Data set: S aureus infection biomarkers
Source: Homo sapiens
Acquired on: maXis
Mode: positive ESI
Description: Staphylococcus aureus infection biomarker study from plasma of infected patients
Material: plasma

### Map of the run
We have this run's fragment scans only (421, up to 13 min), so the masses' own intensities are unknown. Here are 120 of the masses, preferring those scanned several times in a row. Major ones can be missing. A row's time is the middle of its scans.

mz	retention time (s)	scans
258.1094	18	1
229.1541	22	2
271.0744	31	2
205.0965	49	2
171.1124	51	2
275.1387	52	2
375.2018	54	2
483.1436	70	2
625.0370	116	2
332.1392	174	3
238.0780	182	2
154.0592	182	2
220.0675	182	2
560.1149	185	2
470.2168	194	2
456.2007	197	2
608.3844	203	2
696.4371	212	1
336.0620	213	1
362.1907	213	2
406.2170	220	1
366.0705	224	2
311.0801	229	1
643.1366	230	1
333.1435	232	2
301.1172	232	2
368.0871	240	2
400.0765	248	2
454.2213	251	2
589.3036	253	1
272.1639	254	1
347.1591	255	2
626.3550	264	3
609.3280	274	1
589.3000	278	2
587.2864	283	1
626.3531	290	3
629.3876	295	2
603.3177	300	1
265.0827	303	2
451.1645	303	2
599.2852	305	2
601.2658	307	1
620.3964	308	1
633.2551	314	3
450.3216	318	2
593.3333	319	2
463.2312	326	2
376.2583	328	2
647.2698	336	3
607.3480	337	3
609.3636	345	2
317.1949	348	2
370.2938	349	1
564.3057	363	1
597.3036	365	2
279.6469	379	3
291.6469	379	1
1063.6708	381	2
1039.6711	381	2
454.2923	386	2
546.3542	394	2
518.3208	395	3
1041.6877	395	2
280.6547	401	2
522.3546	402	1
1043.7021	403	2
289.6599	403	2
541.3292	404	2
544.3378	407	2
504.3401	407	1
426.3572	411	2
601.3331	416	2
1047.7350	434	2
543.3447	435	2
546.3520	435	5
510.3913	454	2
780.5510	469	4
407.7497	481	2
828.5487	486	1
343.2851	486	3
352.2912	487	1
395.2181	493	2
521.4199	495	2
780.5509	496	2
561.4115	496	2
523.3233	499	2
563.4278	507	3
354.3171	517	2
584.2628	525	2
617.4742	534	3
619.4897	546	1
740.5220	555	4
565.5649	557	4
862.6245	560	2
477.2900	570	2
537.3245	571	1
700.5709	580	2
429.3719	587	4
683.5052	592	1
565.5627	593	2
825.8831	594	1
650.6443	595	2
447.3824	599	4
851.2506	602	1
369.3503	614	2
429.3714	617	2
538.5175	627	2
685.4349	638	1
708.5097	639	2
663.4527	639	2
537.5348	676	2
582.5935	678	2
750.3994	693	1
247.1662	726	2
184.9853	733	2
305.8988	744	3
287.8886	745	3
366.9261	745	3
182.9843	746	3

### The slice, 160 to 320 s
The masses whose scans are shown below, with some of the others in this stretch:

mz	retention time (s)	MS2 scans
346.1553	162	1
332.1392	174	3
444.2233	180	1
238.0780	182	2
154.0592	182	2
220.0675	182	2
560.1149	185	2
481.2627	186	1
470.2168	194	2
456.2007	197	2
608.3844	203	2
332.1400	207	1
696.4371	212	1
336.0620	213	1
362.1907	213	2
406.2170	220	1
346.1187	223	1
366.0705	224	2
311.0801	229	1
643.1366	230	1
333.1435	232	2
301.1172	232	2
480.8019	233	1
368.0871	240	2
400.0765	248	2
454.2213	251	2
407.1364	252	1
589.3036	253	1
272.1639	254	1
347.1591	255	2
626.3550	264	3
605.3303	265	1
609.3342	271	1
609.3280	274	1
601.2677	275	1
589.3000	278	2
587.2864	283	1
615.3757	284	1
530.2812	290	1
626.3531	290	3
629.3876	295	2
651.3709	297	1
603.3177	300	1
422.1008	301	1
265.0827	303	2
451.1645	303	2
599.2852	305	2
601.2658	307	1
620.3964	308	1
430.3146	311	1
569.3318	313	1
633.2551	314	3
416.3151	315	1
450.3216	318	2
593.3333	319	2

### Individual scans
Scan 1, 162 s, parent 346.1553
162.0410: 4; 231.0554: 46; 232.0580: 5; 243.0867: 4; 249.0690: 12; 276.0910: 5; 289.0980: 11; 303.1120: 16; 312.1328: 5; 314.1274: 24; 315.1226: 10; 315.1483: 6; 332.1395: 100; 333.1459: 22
Tentatively COC(=O)c1cn(C2CC2)c2cc(N3CCNCC3)c(F)cc2c1=O (C18H20FN3O3, [M+H]+). (p = 0.66). Class: Quinolines and derivatives.
Chance of each structure for C18H20FN3O3 [M+H]+:
COC(=O)c1cn(C2CC2)c2cc(N3CCNCC3)c(F)cc2c1=O 0.66
CCn1cc(C(=O)OC)c(=O)c2cc(F)c(N3C=CNC(C)C3)cc21 0.04
none of these 0.30
Assigned peaks:
231.0554 = C12H8FN2O2+ (C6H13NO lost)
249.0690 = C17H10FO+
276.0910 = C17H11FN3+
289.0980 = C15H14FN2O3+ (C3H7N lost)
303.1120 = C16H16FN2O3+ (C2H5N lost)
312.1328 = C17H18N3O3+ (CH3F lost)
314.1274 = C17H17FN3O2+ (CH4O lost)
332.1395 = C17H19FN3O3+ (CH2 lost)
333.1459 = C17H20FN3O3+•

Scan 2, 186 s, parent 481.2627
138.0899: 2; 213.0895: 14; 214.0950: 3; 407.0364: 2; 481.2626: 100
Tentatively decaethylene glycol, OCCOCCOCCOCCOCCOCCOCCOCCOCCOCCO (C20H42O11, [M+Na]+). Another ion of the same compound would help confirm this. (p = 0.69).
Assigned peaks:
213.0895 = C14H13O2+
481.2626 = C20H42NaO11+ (precursor)

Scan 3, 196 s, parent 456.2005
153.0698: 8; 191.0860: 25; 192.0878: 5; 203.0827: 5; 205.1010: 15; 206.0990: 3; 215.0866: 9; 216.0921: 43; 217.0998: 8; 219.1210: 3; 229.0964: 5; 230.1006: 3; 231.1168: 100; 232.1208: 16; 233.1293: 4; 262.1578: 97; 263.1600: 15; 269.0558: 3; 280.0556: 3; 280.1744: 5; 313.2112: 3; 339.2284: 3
[M+H]+ of C25H29NO7; a weak lead is CNCCC=C1c2ccccc2CC(OC2OC(C(=O)O)C(O)C(O)C2O)c2ccccc21 or something close to it. (p = 0.67).
Assigned peaks:
153.0698 = C12H9+
191.0860 = C15H11+
205.1010 = C16H13+
216.0921 = C17H12+•
217.0998 = C17H13+
231.1168 = C18H15+
262.1578 = C19H20N+ (C6H10O7 lost)

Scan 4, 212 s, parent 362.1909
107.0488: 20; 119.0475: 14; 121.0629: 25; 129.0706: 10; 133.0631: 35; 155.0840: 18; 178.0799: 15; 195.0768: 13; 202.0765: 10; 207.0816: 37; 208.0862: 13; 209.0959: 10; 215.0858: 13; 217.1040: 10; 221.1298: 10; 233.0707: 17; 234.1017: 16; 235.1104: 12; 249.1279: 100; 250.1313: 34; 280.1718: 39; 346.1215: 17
Small ions: 129.0706 C10H9+.

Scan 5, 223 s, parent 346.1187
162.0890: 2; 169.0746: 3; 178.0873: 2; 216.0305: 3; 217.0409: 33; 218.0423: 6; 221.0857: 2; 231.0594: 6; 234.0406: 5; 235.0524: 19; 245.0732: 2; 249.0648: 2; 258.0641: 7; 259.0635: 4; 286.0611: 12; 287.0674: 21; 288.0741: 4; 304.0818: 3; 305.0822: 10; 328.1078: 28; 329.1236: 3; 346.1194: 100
Tentatively 3-oxociprofloxacin, O=C1CN(c2cc3c(cc2F)c(=O)c(C(=O)O)cn3C2CC2)CCN1 (C17H16FN3O4, [M+H]+). (p = 0.69). Class: Quinolines and derivatives.
Chance of each structure for C17H16FN3O4 [M+H]+:
3-oxociprofloxacin, O=C1CN(c2cc3c(cc2F)c(=O)c(C(=O)O)cn3C2CC2)CCN1 0.69
none of these 0.31
Assigned peaks:
169.0746 = C11H9N2+ (C6H8FNO4 lost)
217.0409 = C11H6FN2O2+ (C6H11NO2 lost)
286.0611 = C14H9FN3O3+ (C3H8O lost)
287.0674 = C14H10FN3O3+•
328.1078 = C17H15FN3O3+ (H2O lost)
346.1194 = C17H17FN3O4+ (precursor)

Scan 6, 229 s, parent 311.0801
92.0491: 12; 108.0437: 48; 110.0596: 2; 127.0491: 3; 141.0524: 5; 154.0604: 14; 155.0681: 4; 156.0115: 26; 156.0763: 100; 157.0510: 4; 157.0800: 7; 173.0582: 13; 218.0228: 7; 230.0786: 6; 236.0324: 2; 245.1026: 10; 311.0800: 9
Likely Sulfadimethoxine, COc1cc(NS(=O)(=O)c2ccc(N)cc2)nc(OC)n1 (C12H14N4O4S, [M+H]+). (p = 0.79). Class: Benzene and substituted derivatives.
Chance of each structure for C12H14N4O4S [M+H]+:
Sulfadimethoxine, COc1cc(NS(=O)(=O)c2ccc(N)cc2)nc(OC)n1 0.79
sulphamoprine, COc1cc(OC)nc(NS(=O)(=O)c2ccc(N)cc2)n1 0.09
Sulfadoxine, COc1ncnc(NS(=O)(=O)c2ccc(N)cc2)c1OC 0.05
none of these 0.07
Assigned peaks:
92.0491 = C6H6N+ (piece *c1ccc(N)cc1)
108.0437 = C6H6NO+
154.0604 = C6H8N3O2+ (piece *Nc1cc(OC)nc(OC)n1)
156.0115 = C6H6NO2S+ (piece *S(=O)(=O)c1ccc(N)cc1)
156.0763 = C6H10N3O2+ (piece *Nc1cc(OC)nc(OC)n1)
218.0228 = C6H8N3O4S+ (piece *S(=O)(=O)Nc1cc(OC)nc(OC)n1)
245.1026 = C12H13N4O2+ (H2O2S lost)
311.0800 = C12H15N4O4S+ (precursor)

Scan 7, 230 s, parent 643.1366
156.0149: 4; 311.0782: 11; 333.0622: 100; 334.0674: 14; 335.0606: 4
Elutes with scan 6, and together they fit one molecule, C12H14N4O4S, as [M+H]+ there and [2M+Na]+ here. The ion is then C24H28N8NaO8S2+.

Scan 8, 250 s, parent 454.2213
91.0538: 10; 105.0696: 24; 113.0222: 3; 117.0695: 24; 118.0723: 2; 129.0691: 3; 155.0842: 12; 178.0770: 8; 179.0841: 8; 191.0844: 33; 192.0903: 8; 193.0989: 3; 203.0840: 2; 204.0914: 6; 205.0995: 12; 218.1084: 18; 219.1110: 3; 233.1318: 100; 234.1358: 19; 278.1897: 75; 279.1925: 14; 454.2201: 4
Likely C[N+](C)(CCC=C1c2ccccc2CCc2ccccc21)C1OC(C(=O)[O-])C(O)C(O)C1O (C26H31NO6, [M+H]+). (p = 0.76).
Chance of each structure for C26H31NO6 [M+H]+:
C[N+](C)(CCC=C1c2ccccc2CCc2ccccc21)C1OC(C(=O)[O-])C(O)C(O)C1O 0.76
none of these 0.24
Assigned peaks:
91.0538 = C7H7+ benzyl/tropylium
105.0696 = C8H9+
117.0695 = C9H9+
155.0842 = C12H11+
179.0841 = C14H11+
191.0844 = C15H11+
205.0995 = C16H13+ (piece *C=C1c2ccccc2CCc2ccccc21)
218.1084 = C17H14+•
233.1318 = C18H17+ (piece *CCC=C1c2ccccc2CCc2ccccc21)
278.1897 = C20H24N+ (C6H8O6 lost)
454.2201 = C26H32NO6+ (precursor)

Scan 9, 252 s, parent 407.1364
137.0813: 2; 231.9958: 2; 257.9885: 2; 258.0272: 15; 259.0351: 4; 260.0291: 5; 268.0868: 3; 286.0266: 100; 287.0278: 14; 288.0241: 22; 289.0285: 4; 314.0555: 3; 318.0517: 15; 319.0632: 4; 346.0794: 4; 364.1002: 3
C20H23ClN2O5, seen as [M+H]+; assigned to Amlodipine metabolite M9, CCOC(=O)c1c(COCCN)nc(C)c(C(=O)OC)c1-c1ccccc1Cl. Much of the strong signal is not assigned to this ion.

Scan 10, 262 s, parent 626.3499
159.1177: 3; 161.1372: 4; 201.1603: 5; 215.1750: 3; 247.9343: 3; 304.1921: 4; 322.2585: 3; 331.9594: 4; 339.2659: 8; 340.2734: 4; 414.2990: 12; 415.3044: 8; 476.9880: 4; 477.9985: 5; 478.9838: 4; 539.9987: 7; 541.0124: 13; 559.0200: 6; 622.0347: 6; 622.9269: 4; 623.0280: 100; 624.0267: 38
C32H52NO11+; most likely C32H51NO11 as [M+H]+. No structure assigned. Much of the strong signal is not assigned to this ion.

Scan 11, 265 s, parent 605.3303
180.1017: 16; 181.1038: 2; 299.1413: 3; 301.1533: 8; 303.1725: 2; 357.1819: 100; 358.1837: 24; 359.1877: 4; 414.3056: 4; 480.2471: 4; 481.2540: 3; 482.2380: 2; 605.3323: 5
C34H45N4O6+; most likely C34H44N4O6 as [M+H]+. No structure assigned. (p = 0.76). Class: Tetrapyrroles and derivatives.
Chance of each structure for C34H44N4O6 [M+H]+:
C=CC1=C(C)C(Cc2[nH]c(CC3N=C(CC4NC(=O)C(C)C4=CC)C(C)=C3CCC(=O)O)c(CCC(=O)OC)c2C)NC1=O 0.14
none of these 0.86
Assigned peaks:
180.1017 = C10H14NO2+
301.1533 = C17H21N2O3+
480.2471 = C27H34N3O5+ (C7H11NO lost)
605.3323 = C34H45N4O6+ (precursor)

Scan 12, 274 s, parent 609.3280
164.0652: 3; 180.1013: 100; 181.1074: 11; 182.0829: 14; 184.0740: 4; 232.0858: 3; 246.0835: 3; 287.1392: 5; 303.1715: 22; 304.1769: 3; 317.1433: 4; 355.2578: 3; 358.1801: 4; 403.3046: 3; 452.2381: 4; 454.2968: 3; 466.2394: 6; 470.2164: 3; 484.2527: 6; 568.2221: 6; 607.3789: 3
C33H45N4O7+; most likely C33H44N4O7 as [M+H]+. No structure assigned. (p = 0.83). Class: Tetrapyrroles and derivatives.
Assigned peaks:
180.1013 = C10H14NO2+
182.0829 = C12H10N2+•
287.1392 = C16H19N2O3+

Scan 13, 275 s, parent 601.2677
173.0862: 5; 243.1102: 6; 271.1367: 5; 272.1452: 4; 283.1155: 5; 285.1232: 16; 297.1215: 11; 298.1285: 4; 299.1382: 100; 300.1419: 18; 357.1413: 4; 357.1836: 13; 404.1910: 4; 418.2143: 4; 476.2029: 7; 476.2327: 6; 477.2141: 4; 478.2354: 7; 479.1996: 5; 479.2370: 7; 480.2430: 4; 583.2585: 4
C33H37N4O7+; most likely C33H36N4O7 as [M+H]+. No structure assigned. This scan alone may not settle the call. (p = 0.86).
Chance of each structure for C33H36N4O7 [M+H]+:
C=CC1=C(C)C(=Cc2[nH]c(Cc3[nH]c(C=C4NC(=O)C(C)=C4C=C)c(C)c3CCC(=O)O)c(CCC(=O)O)c2C)[NH+]([O-])C1=O 0.04
C=CC1=C(C)C(=Cc2[nH]c(Cc3[nH]c(C4OC45NC(=O)C(C)=C5C=C)c(C)c3CCC(=O)O)c(CCC(=O)O)c2C)NC1=O 0.03
C=CC1=C(C)C(=Cc2[nH]c(Cc3[nH]c(C=C4NC(=O)C(C)=C4C4CO4)c(C)c3CCC(=O)O)c(CCC(=O)O)c2C)NC1=O (in silico) 0.03
none of these 0.90
Assigned peaks:
243.1102 = C14H15N2O2+
272.1452 = C8H22N3O7+
285.1232 = C16H17N2O3+
297.1215 = C17H17N2O3+
299.1382 = C17H19N2O3+
357.1836 = C25H25O2+
476.2029 = C28H30NO6+ (C5H7N3O lost)
476.2327 = C31H30N3O2+ (C2H7NO5 lost)
478.2354 = C32H32NO3+ (CH5N3O4 lost)
479.2370 = C29H35O6+ (C4H2N4O lost)

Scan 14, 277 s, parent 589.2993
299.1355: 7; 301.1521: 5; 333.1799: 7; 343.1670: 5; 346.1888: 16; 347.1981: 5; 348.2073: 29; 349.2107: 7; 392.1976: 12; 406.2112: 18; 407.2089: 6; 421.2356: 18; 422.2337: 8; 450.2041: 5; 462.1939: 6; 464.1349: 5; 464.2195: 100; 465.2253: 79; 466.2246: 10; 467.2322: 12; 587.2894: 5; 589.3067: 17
C33H41N4O6+; most likely C33H40N4O6 as [M+H]+. No structure assigned. (p = 0.85). Class: Tetrapyrroles and derivatives.
Chance of each structure for C33H40N4O6 [M+H]+:
CC=C1C(=CC2=NC(=Cc3[nH]c(CC4NC(=O)C(CC)=C4C)c(C)c3CCC(=O)O)C(CCC(=O)O)=C2C)NC(=O)C1C (in silico) 0.13
none of these 0.87
Assigned peaks:
301.1521 = C17H21N2O3+
333.1799 = C18H25N2O4+
343.1670 = C24H23O2+
346.1888 = C22H24N3O+
347.1981 = C24H27O2+
348.2073 = C22H26N3O+
406.2112 = C24H28N3O3+ (C9H13NO3 lost)
450.2041 = C30H28NO3+
465.2253 = C28H33O6+ (C5H8N4 lost)

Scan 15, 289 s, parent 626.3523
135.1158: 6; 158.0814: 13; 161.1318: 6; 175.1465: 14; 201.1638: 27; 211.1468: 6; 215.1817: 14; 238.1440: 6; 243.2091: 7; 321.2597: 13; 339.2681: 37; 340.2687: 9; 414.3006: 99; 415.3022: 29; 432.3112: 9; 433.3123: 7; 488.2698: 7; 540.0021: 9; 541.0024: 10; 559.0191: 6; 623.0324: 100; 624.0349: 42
C32H52NO11+; most likely C32H51NO11 as [M+H]+. No structure assigned. (p = 0.92). Class: Steroids and steroid derivatives.
Chance of each structure for C32H51NO11 [M+H]+:
Glycochenodeoxycholic acid 3-glucuronide, CC(CCC(=O)NCC(=O)O)C1CCC2C3C(O)CC4CC(OC5OC(C(=O)O)C(O)C(O)C5O)CCC4(C)C3CCC12C 0.23
CC(CCC(=O)NCC(=O)O)C1CCC2C3CCC4CC(OC5OC(C(=O)O)C(O)C(O)C5O)CCC4(C)C3CC(O)C12C (in silico) 0.13
none of these 0.64
Assigned peaks:
135.1158 = C10H15+
158.0814 = C7H12NO3+
161.1318 = C12H17+
175.1465 = C13H19+
201.1638 = C15H21+
211.1468 = C16H19+
238.1440 = C13H20NO3+
243.2091 = C18H27+
321.2597 = C17H37O5+
339.2681 = C24H35O+
414.3006 = C26H40NO3+
432.3112 = C26H42NO4+ (C6H10O7 lost)
433.3123 = C23H45O7+ (C9H7NO4 lost)

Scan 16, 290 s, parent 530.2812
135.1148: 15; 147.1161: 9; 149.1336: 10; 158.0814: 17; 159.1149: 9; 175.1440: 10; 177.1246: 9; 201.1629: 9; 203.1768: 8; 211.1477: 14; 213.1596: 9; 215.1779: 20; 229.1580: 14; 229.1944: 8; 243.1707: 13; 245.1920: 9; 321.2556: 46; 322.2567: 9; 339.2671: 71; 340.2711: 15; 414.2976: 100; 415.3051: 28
Tentatively glycodeoxycholic acid 3-sulfate, CC(CCC(=O)NCC(=O)O)C1CCC2C3CCC4CC(OS(=O)(=O)O)CCC4(C)C3CC(O)C12C (C26H43NO8S, [M+H]+). (p = 0.55). Class: Steroids and steroid derivatives.
Chance of each structure for C26H43NO8S [M+H]+:
glycodeoxycholic acid 3-sulfate, CC(CCC(=O)NCC(=O)O)C1CCC2C3CCC4CC(OS(=O)(=O)O)CCC4(C)C3CC(O)C12C 0.55
CC(CCC(=O)NCC(=O)O)C1CCC2C3C(O)CC4CC(OS(=O)(=O)O)CCC4(C)C3CCC12C 0.09
glycochenodeoxycholic acid 7-sulfate, CC(CCC(=O)NCC(=O)O)C1CCC2C3C(OS(=O)(=O)O)CC4CC(O)CCC4(C)C3CCC12C 0.05
none of these 0.31
Assigned peaks:
147.1161 = C11H15+
158.0814 = C7H12NO3+
159.1149 = C12H15+
201.1629 = C15H21+
211.1477 = C16H19+
215.1779 = C16H23+
229.1580 = C16H21O+
229.1944 = C17H25+
245.1920 = C14H29OS+
321.2556 = C24H33+
339.2671 = C24H35O+
415.3051 = C23H43O6+ (C3HNO2S lost)

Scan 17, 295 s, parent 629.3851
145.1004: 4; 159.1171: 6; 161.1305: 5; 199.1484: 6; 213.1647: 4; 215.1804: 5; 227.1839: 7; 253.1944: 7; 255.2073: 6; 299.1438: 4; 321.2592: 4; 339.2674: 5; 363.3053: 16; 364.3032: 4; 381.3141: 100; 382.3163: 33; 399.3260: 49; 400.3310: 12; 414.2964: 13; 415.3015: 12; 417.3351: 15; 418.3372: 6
C33H57O11+; most likely C33H56O11 as [M+H]+. No structure assigned.

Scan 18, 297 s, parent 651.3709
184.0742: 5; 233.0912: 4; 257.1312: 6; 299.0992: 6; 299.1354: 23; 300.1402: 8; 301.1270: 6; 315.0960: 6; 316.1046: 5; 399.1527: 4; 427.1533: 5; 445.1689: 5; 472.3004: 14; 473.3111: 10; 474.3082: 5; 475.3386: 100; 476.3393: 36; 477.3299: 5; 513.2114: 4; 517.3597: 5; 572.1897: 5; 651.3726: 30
Comes out with scan 17, and the two masses fit one molecule, C33H56O11, as [M+H]+ there and [M+Na]+ here. So this ion is probably C33H56NaO11+.
Assigned peaks:
257.1312 = C20H17+
301.1270 = C14H21O7+
427.1533 = C18H28NaO10+
473.3111 = C25H45O8+ (C8H11NaO3 lost)
651.3726 = C33H56NaO11+ (precursor)

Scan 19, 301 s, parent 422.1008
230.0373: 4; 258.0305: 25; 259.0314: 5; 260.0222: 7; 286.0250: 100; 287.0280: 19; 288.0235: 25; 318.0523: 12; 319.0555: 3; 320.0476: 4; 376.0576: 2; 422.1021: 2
Likely O-Des[2-aminoethyl]-O-carboxymethyl dehydroamlodipine, CCOC(=O)c1c(COCC(=O)O)nc(C)c(C(=O)OC)c1-c1ccccc1Cl (C20H20ClNO7, [M+H]+). (p = 0.88). Class: Benzene and substituted derivatives.
Chance of each structure for C20H20ClNO7 [M+H]+:
O-Des[2-aminoethyl]-O-carboxymethyl dehydroamlodipine, CCOC(=O)c1c(COCC(=O)O)nc(C)c(C(=O)OC)c1-c1ccccc1Cl 0.88
none of these 0.12
Assigned peaks:
258.0305 = C14H9ClNO2+ (C6H12O5 lost)
286.0250 = C15H9ClNO3+ (C5H12O4 lost)
288.0235 = C11H11ClNO6+ (C9H10O lost)
318.0523 = C16H13ClNO4+ (C4H8O3 lost)
422.1021 = C20H21ClNO7+ (precursor)

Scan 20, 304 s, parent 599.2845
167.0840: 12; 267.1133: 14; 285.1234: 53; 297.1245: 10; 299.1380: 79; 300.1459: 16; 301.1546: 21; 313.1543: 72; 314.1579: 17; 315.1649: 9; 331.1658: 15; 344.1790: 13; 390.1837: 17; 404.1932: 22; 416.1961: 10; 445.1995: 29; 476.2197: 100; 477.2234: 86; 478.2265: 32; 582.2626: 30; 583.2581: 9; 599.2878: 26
C34H39N4O6+; most likely C34H38N4O6 as [M+H]+. No structure assigned. (p = 0.83). Class: Tetrapyrroles and derivatives.
Assigned peaks:
167.0840 = C13H11+
267.1133 = C16H15N2O2+
285.1234 = C16H17N2O3+
299.1380 = C17H19N2O3+
301.1546 = C17H21N2O3+
313.1543 = C18H21N2O3+
315.1649 = C13H23N4O5+
344.1790 = C15H26N3O6+
390.1837 = C28H24NO+
404.1932 = C24H26N3O3+ (C10H13NO3 lost)
445.1995 = C28H29O5+ (C6H10N4O lost)
599.2878 = C34H39N4O6+ (precursor)

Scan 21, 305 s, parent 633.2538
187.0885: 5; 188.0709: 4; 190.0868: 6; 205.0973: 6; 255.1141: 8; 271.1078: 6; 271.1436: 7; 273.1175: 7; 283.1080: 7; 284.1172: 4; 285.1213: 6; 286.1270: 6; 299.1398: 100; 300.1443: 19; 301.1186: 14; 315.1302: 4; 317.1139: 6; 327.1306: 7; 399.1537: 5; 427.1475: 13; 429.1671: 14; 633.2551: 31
Best ion formula, uncertain: C33H37N4O9+. (p = 0.66).
Assigned peaks:
188.0709 = C11H10NO2+
190.0868 = C11H12NO2+
205.0973 = C11H13N2O2+
255.1141 = C20H15+
271.1078 = C15H15N2O3+
271.1436 = C16H19N2O2+
283.1080 = C16H15N2O3+
284.1172 = C19H14N3+
285.1213 = C16H17N2O3+
286.1270 = C13H20NO6+
301.1186 = C16H17N2O4+
399.1537 = C21H23N2O6+
633.2551 = C33H37N4O9+ (precursor)

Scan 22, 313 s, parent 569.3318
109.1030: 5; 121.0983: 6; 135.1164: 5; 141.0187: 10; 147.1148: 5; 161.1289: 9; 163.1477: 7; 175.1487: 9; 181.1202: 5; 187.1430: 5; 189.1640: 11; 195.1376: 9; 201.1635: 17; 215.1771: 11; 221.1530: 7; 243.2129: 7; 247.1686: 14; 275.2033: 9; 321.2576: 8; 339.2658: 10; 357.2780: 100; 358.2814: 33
C30H49O10+; most likely C30H48O10 as [M+H]+. No structure assigned. (p = 0.74). Class: Steroids and steroid derivatives.
Chance of each structure for C30H48O10 [M+H]+:
CC(CCC(=O)O)C1CCC2C3C(O)CC4CC(OC5OC(C(=O)O)C(O)C(O)C5O)CCC4(C)C3CCC12C 0.04
chenodeoxycholoyl-24-O-(beta-glucuronate), CC(CCC(=O)OC1OC(C(=O)O)C(O)C(O)C1O)C1CCC2C3C(O)CC4CC(O)CCC4(C)C3CCC12C 0.03
hyodeoxycholate 6-O-(beta-glucuronate), CC(CCC(=O)O)C1CCC2C3CC(OC4OC(C(=O)O)C(O)C(O)C4O)C4CC(O)CCC4(C)C3CCC12C 0.03
none of these 0.90
Assigned peaks:
135.1164 = C10H15+
141.0187 = C6H5O4+
163.1477 = C12H19+
175.1487 = C13H19+
181.1202 = C11H17O2+
189.1640 = C14H21+
195.1376 = C12H19O2+
201.1635 = C15H21+
215.1771 = C16H23+
221.1530 = C14H21O2+
247.1686 = C16H23O2+
339.2658 = C24H35O+
357.2780 = C24H37O2+

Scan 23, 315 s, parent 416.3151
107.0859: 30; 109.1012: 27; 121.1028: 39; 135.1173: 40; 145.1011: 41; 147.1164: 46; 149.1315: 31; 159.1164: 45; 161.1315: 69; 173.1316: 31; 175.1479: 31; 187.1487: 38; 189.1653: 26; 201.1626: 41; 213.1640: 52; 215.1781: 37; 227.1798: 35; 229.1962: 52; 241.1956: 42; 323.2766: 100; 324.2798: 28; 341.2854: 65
Ion formula C26H42NO3+; adduct and structure open. This scan alone may not settle the call. (p = 0.98).
Assigned peaks:
107.0859 = C8H11+
109.1012 = C8H13+
135.1173 = C10H15+
145.1011 = C11H13+
147.1164 = C11H15+
149.1315 = C11H17+
159.1164 = C12H15+
161.1315 = C12H17+
173.1316 = C13H17+
175.1479 = C13H19+
187.1487 = C14H19+
201.1626 = C15H21+
213.1640 = C16H21+
215.1781 = C16H23+
227.1798 = C17H23+ (C9H19NO3 lost)
241.1956 = C18H25+ (C8H17NO3 lost)

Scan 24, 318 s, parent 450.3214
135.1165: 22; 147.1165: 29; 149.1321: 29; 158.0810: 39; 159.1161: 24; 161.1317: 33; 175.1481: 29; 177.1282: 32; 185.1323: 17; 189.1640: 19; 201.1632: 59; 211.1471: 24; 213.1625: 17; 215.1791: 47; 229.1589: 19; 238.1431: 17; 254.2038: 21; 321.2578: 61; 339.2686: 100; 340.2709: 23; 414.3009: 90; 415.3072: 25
Likely Glycoursodeoxycholic acid, CC(CCC(=O)NCC(=O)O)C1CCC2C3C(O)CC4CC(O)CCC4(C)C3CCC12C (C26H43NO5, [M+H]+). (p = 0.83).
Chance of each structure for C26H43NO5 [M+H]+:
Glycoursodeoxycholic acid, CC(CCC(=O)NCC(=O)O)C1CCC2C3C(O)CC4CC(O)CCC4(C)C3CCC12C 0.83
glycodeoxycholic acid, CC(CCC(=O)NCC(=O)O)C1CCC2C3CCC4CC(O)CCC4(C)C3CC(O)C12C 0.03
none of these 0.14
Assigned peaks:
135.1165 = C10H15+
147.1165 = C11H15+
149.1321 = C11H17+
158.0810 = C7H12NO3+ (piece *C(C)CCC(=O)NCC(=O)O)
159.1161 = C12H15+
161.1317 = C12H17+
175.1481 = C13H19+
185.1323 = C14H17+
189.1640 = C14H21+
201.1632 = C15H21+
211.1471 = C16H19+
213.1625 = C16H21+
215.1791 = C16H23+
229.1589 = C16H21O+
238.1431 = C13H20NO3+
254.2038 = C19H26+•
321.2578 = C24H33+
339.2686 = C24H35O+
414.3009 = C26H40NO3+ (2 H2O lost)

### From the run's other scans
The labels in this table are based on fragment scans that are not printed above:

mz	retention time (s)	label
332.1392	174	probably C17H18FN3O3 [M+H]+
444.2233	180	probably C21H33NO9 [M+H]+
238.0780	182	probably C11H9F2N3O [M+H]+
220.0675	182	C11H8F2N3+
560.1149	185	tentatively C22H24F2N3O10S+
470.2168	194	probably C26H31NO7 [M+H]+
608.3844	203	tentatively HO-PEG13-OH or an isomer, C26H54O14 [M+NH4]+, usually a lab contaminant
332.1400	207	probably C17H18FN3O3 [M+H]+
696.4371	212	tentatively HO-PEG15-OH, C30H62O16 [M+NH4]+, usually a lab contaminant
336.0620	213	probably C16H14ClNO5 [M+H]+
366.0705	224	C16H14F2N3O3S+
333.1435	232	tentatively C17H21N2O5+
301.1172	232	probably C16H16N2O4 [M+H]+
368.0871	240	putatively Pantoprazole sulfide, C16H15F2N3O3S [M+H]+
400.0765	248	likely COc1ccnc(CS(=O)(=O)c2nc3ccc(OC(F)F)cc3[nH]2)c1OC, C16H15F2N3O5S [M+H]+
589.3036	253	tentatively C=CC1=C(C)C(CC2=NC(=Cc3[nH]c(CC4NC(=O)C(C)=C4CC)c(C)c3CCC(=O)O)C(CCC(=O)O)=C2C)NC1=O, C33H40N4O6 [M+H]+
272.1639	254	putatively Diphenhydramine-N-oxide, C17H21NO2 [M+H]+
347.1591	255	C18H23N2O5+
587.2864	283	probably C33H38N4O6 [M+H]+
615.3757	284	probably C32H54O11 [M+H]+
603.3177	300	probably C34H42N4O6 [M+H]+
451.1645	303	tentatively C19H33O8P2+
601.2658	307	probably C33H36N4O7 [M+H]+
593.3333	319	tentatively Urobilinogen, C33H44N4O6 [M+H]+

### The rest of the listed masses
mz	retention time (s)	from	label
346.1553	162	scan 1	tentatively COC(=O)c1cn(C2CC2)c2cc(N3CCNCC3)c(F)cc2c1=O, C18H20FN3O3 [M+H]+
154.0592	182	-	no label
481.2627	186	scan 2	tentatively decaethylene glycol, C20H42O11 [M+Na]+, usually a lab contaminant
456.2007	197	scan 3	tentatively CNCCC=C1c2ccccc2CC(OC2OC(C(=O)O)C(O)C(O)C2O)c2ccccc21 or an isomer, C25H29NO7 [M+H]+
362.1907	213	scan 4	no label
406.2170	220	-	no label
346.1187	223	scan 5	tentatively 3-oxociprofloxacin, C17H16FN3O4 [M+H]+
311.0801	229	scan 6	likely Sulfadimethoxine, C12H14N4O4S [M+H]+, often an added standard
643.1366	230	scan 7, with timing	probably [2M+Na]+ of the molecule that gives 311.0801 (likely Sulfadimethoxine), often an added standard
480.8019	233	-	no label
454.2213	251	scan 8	likely C[N+](C)(CCC=C1c2ccccc2CCc2ccccc21)C1OC(C(=O)[O-])C(O)C(O)C1O, C26H31NO6 [M+H]+
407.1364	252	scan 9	likely Amlodipine metabolite M9, C20H23ClN2O5 [M+H]+ (the spectrum may be mixed)
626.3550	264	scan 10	probably C32H51NO11 [M+H]+ (the spectrum may be mixed)
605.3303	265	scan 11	probably C34H44N4O6 [M+H]+
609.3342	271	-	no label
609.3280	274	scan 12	probably C33H44N4O7 [M+H]+
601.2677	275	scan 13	probably C33H36N4O7 [M+H]+
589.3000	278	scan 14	probably C33H40N4O6 [M+H]+
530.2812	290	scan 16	tentatively glycodeoxycholic acid 3-sulfate, C26H43NO8S [M+H]+
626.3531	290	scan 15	probably C32H51NO11 [M+H]+
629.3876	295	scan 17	probably C33H56O11 [M+H]+
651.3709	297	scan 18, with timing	probably [M+Na]+ of the molecule that gives 629.3876 (C33H56O11)
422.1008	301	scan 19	likely O-Des[2-aminoethyl]-O-carboxymethyl dehydroamlodipine, C20H20ClNO7 [M+H]+
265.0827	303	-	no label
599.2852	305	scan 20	probably C34H38N4O6 [M+H]+
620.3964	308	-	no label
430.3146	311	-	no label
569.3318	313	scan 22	probably C30H48O10 [M+H]+
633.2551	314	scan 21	tentatively C33H37N4O9+
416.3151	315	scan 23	probably C26H42NO3+
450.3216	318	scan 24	likely Glycoursodeoxycholic acid, C26H43NO5 [M+H]+

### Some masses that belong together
- At 229 s, 2 masses probably come from one molecule, likely Sulfadimethoxine (C12H14N4O4S), often an added standard: 311.0801 [M+H]+ and 643.1366 [2M+Na]+.
- At 295 s, 2 masses probably come from one molecule, C33H56O11: 629.3876 [M+H]+ and 651.3709 [M+Na]+.